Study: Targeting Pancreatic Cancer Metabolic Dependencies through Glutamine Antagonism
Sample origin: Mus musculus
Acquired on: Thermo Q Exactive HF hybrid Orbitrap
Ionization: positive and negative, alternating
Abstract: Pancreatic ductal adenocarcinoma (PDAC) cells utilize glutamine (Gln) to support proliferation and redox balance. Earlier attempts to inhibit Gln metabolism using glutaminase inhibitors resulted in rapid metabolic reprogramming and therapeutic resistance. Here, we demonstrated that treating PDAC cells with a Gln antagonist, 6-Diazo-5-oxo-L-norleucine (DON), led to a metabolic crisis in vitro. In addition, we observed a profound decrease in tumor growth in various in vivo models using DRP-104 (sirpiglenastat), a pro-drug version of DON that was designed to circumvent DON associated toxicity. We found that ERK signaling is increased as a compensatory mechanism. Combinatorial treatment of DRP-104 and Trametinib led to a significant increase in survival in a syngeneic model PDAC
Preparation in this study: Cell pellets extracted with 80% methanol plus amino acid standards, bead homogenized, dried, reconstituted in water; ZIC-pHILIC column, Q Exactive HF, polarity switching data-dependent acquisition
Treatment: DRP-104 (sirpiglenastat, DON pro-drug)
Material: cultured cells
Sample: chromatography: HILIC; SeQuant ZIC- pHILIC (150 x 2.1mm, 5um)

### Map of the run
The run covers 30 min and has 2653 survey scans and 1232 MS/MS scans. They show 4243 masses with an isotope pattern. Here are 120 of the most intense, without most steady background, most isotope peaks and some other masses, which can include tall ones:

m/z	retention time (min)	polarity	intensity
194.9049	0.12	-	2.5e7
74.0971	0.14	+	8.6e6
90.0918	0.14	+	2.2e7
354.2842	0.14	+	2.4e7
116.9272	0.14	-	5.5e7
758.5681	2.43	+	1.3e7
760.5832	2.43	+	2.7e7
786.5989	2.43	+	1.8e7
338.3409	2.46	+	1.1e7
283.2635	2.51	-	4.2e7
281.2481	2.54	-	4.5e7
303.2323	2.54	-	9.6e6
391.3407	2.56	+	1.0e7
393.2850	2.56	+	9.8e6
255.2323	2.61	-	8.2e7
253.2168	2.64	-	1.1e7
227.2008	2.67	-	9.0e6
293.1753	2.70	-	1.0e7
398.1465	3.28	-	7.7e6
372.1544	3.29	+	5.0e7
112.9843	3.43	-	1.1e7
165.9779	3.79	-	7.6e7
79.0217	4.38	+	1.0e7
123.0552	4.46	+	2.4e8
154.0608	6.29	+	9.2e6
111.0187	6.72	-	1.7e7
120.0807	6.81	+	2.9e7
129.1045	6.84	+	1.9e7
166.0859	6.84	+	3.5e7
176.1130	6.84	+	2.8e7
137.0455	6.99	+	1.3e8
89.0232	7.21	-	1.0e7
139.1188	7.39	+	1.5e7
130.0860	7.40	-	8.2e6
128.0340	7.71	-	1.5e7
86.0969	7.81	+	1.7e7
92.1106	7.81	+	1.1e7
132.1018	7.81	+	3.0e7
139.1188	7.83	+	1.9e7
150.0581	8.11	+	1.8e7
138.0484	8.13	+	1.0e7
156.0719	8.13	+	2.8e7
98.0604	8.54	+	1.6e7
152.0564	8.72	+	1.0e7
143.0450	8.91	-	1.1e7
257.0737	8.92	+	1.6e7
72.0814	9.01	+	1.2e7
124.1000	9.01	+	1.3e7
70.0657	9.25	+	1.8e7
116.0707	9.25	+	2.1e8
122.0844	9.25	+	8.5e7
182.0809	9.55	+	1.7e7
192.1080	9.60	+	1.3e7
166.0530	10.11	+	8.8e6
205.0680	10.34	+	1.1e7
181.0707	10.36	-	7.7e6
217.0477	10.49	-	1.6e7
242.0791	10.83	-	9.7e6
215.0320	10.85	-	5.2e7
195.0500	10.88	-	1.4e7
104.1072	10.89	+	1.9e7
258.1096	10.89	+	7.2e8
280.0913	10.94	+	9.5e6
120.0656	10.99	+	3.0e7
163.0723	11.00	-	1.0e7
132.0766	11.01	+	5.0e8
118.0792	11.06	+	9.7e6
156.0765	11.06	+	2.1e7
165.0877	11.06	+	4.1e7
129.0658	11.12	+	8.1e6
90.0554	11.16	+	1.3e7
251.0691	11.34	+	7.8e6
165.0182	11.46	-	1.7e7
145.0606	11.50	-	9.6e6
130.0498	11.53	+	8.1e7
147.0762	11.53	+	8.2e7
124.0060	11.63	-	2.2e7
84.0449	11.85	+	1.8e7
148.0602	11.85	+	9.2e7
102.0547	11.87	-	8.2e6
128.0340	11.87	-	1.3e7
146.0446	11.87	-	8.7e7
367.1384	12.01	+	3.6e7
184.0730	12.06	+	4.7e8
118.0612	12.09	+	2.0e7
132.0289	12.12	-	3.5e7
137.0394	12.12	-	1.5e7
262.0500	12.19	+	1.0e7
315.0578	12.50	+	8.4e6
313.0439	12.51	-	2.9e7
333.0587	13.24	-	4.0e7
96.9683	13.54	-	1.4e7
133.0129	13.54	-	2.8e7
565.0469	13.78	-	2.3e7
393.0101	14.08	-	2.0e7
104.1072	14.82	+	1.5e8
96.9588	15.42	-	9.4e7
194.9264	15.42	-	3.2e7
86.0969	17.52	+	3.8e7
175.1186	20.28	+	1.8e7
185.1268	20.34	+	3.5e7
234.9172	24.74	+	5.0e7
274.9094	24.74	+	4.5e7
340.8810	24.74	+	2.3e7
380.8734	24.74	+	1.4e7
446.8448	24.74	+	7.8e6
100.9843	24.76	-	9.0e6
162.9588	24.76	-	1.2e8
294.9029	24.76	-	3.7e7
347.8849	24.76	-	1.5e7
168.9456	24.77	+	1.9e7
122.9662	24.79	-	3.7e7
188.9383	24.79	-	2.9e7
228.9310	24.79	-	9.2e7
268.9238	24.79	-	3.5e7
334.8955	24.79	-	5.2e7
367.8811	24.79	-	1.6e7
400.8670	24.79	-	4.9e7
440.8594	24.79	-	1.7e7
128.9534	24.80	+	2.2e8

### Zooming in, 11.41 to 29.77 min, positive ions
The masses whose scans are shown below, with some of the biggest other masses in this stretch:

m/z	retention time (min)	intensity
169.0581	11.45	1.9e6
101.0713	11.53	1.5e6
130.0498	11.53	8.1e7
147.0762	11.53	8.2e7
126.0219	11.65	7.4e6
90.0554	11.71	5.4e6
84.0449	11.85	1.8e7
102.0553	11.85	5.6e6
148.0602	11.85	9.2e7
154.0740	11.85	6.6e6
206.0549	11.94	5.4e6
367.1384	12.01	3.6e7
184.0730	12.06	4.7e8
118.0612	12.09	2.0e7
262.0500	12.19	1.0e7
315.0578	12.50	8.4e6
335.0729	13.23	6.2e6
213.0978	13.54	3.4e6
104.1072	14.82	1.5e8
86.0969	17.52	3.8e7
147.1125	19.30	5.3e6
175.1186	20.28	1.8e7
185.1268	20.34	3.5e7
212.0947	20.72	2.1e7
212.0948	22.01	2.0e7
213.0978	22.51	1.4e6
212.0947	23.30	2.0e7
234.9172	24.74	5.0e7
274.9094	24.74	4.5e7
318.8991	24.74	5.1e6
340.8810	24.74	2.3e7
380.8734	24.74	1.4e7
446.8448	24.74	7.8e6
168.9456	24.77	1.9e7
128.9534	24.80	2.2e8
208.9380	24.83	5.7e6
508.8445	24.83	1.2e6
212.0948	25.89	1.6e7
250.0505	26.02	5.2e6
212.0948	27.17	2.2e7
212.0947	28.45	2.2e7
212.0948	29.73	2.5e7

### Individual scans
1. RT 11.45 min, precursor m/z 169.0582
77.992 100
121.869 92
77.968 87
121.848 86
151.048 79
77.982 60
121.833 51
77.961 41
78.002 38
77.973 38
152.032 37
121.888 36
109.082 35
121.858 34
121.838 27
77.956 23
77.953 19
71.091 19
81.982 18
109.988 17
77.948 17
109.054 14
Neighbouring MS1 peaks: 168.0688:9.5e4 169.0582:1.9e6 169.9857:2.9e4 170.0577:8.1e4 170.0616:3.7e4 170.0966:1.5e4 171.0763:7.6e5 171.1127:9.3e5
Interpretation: The ion is C5H10N2NaO3+. Another ion of the same compound would help confirm this. Much of the strong signal is not assigned to this ion.

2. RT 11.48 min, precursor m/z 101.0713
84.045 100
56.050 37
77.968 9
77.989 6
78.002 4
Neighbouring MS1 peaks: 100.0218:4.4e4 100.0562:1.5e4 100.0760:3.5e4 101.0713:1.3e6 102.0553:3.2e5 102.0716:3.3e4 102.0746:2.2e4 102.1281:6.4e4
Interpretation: Neutral losses: NH3 to 84.045, CH3NO to 56.050. Formula: undetermined. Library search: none.

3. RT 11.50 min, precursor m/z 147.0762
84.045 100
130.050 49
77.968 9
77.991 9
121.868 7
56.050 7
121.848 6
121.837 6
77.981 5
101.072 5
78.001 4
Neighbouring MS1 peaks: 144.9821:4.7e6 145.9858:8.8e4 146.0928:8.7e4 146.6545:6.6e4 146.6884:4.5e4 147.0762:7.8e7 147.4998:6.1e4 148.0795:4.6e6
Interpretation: [M+H]+ of C5H10N2O3; best candidate, uncertain: Glutamine, NC(=O)CCC(N)C(=O)O. A better scan would help confirm this.
Fragment ions:
- 56.050 C3H6N+
- 84.045 C4H6NO+
- 101.072 C4H9N2O+
- 130.050 C5H8NO3+
Chance of each structure for C5H10N2O3 [M+H]+:
- Glutamine, NC(=O)CCC(N)C(=O)O (0.69)
- [(1R)-1,4-diamino-4-oxobutyl] formate, NC(=O)CCC(N)OC=O (0.03)
- 4-amino-4-formamidobutanoic acid, NC(CCC(=O)O)NC=O (0.03)
- something else (0.25)

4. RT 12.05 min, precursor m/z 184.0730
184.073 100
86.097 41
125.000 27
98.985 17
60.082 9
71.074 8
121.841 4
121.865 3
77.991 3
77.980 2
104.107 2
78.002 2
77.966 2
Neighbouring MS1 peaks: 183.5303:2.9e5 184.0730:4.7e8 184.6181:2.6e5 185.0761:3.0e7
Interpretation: The ion is C5H15NO4P+.
Fragment ions:
- 60.082 C3H10N+
- 86.097 C5H12N+
- 98.985 H4O4P+
- 104.107 C5H14NO+
- 125.000 C2H6O4P+
- 184.073 C5H15NO4P+ precursor

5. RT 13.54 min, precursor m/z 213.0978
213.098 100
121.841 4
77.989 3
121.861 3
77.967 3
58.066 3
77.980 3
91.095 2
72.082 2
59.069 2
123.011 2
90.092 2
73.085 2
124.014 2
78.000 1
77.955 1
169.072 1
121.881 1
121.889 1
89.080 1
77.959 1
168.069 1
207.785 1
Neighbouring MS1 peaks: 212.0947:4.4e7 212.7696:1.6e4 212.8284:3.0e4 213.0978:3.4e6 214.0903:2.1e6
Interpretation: Formula: undetermined. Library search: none.

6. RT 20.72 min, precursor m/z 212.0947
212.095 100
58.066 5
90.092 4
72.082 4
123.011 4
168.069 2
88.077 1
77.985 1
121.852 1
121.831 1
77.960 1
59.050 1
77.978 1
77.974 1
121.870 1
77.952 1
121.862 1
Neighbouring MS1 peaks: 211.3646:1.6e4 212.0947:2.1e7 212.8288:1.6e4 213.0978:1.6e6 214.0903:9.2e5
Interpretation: The ion is C7H18NO4S+.
Fragment ions:
- 58.066 C3H8N+
- 59.050 C3H7O+
- 72.082 C4H10N+
- 88.077 C4H10NO+
- 90.092 C4H12NO+
- 123.011 C3H7O3S+
- 168.069 C5H14NO3S+
- 212.095 C7H18NO4S+ precursor

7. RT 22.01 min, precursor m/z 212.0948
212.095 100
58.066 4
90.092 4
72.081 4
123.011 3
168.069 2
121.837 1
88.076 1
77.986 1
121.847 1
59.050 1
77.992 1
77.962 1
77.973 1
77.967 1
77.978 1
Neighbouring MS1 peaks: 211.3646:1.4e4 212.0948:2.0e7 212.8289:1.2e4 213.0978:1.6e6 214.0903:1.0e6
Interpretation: The ion is C7H18NO4S+.
Fragment ions:
- 58.066 C3H8N+
- 59.050 C3H7O+
- 72.081 C4H10N+
- 88.076 C4H10NO+
- 90.092 C4H12NO+
- 123.011 C3H7O3S+
- 168.069 C5H14NO3S+
- 212.095 C7H18NO4S+ precursor

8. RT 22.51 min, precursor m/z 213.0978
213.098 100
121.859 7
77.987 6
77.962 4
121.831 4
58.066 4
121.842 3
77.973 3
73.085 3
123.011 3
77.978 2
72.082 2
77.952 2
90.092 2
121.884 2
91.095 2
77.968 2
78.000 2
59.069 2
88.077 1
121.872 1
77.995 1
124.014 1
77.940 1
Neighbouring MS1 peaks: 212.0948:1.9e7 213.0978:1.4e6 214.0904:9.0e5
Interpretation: Formula: undetermined. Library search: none.

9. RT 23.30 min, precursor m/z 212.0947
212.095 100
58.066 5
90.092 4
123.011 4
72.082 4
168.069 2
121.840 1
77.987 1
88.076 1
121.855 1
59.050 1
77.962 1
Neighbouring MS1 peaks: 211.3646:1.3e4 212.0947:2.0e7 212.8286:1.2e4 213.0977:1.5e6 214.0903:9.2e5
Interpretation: The ion is C7H18NO4S+. Class: Organic sulfonic acids and derivatives.
Fragment ions:
- 58.066 C3H8N+
- 59.050 C3H7O+
- 72.082 C4H10N+
- 88.076 C4H10NO+
- 90.092 C4H12NO+
- 123.011 C3H7O3S+
- 168.069 C5H14NO3S+
- 212.095 C7H18NO4S+ precursor

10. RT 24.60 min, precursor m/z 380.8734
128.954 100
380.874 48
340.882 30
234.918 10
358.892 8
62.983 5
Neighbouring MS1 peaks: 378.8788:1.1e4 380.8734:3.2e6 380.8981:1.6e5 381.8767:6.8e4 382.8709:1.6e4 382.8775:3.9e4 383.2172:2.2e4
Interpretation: Reads as inorganic or metal-containing ion.

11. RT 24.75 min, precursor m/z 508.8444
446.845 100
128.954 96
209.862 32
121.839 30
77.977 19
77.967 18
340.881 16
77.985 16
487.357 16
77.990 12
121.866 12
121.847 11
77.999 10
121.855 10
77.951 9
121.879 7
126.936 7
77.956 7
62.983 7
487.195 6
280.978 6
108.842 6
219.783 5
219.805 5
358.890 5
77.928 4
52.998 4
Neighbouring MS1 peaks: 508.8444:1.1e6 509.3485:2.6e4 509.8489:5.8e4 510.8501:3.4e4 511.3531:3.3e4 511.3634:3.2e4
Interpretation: Reads as inorganic or metal-containing ion.

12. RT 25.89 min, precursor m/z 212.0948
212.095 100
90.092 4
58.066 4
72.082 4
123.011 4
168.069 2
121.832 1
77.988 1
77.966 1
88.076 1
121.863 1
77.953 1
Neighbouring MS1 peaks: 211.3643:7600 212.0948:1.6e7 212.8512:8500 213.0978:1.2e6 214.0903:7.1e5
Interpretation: The ion is C7H18NO4S+. Class: Organic sulfonic acids and derivatives.
Fragment ions:
- 58.066 C3H8N+
- 72.082 C4H10N+
- 88.076 C4H10NO+
- 90.092 C4H12NO+
- 123.011 C3H7O3S+
- 168.069 C5H14NO3S+
- 212.095 C7H18NO4S+ precursor

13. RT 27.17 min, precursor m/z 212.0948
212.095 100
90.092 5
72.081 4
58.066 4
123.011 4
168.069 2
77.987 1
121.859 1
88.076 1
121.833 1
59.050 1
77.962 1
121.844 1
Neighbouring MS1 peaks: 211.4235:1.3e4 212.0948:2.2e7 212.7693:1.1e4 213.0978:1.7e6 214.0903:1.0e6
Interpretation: The ion is C7H18NO4S+. Class: Organic sulfonic acids and derivatives.
Fragment ions:
- 58.066 C3H8N+
- 59.050 C3H7O+
- 72.081 C4H10N+
- 88.076 C4H10NO+
- 90.092 C4H12NO+
- 123.011 C3H7O3S+
- 212.095 C7H18NO4S+ precursor

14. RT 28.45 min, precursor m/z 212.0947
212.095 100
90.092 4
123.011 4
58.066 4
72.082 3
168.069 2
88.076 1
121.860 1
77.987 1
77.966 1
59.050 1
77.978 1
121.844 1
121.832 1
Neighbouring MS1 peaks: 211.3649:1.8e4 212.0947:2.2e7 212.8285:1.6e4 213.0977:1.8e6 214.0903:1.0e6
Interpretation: The ion is C7H18NO4S+.
Fragment ions:
- 58.066 C3H8N+
- 59.050 C3H7O+
- 72.082 C4H10N+
- 88.076 C4H10NO+
- 90.092 C4H12NO+
- 123.011 C3H7O3S+
- 168.069 C5H14NO3S+
- 212.095 C7H18NO4S+ precursor

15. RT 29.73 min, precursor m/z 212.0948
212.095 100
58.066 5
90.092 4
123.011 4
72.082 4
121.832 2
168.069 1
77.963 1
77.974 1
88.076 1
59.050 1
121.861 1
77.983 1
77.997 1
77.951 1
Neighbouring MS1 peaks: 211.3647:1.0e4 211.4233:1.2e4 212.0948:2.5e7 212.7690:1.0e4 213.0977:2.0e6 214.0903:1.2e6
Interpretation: The ion is C7H18NO4S+. Class: Organic sulfonic acids and derivatives.
Fragment ions:
- 58.066 C3H8N+
- 59.050 C3H7O+
- 72.082 C4H10N+
- 88.076 C4H10NO+
- 90.092 C4H12NO+
- 123.011 C3H7O3S+
- 168.069 C5H14NO3S+
- 212.095 C7H18NO4S+ precursor

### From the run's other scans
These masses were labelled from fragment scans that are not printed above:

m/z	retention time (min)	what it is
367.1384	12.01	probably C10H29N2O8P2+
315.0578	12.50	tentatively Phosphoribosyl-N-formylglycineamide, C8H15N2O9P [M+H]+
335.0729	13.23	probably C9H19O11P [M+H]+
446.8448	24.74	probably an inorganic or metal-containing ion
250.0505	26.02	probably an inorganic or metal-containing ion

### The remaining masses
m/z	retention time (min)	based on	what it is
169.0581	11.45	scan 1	probably C5H10N2NaO3+ (the spectrum may be mixed)
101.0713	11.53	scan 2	not assigned
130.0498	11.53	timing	probably [M+H-NH3]+ of the molecule that gives 147.0762 (tentatively Glutamine)
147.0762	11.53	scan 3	tentatively Glutamine, C5H10N2O3 [M+H]+
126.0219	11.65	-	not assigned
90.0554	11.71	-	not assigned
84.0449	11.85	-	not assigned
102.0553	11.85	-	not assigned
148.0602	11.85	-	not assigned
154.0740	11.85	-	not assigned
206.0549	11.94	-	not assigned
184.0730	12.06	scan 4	C5H15NO4P+
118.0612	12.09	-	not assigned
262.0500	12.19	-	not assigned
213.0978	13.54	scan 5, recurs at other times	not assigned (perhaps background, or a peak's tail)
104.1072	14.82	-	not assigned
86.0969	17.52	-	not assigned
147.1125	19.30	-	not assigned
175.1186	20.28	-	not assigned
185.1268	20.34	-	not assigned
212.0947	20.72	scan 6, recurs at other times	C7H18NO4S+ (perhaps background, or a peak's tail)
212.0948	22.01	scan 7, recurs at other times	C7H18NO4S+ (perhaps background, or a peak's tail)
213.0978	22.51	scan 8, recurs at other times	not assigned (perhaps background, or a peak's tail)
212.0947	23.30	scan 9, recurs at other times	C7H18NO4S+ (perhaps background, or a peak's tail)
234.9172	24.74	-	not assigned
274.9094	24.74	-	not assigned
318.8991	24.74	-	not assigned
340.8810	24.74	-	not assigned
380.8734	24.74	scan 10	probably an inorganic or metal-containing ion
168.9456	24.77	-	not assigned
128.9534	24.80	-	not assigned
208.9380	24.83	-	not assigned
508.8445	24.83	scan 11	probably an inorganic or metal-containing ion
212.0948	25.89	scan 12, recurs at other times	C7H18NO4S+ (perhaps background, or a peak's tail)
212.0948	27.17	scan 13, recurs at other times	C7H18NO4S+ (perhaps background, or a peak's tail)
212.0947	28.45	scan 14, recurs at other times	C7H18NO4S+ (perhaps background, or a peak's tail)
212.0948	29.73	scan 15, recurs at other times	C7H18NO4S+ (perhaps background, or a peak's tail)

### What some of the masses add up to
- At 11.53 min, 2 masses probably come from one molecule, tentatively Glutamine (C5H10N2O3): 147.0762 [M+H]+ and 130.0498 [M+H-NH3]+.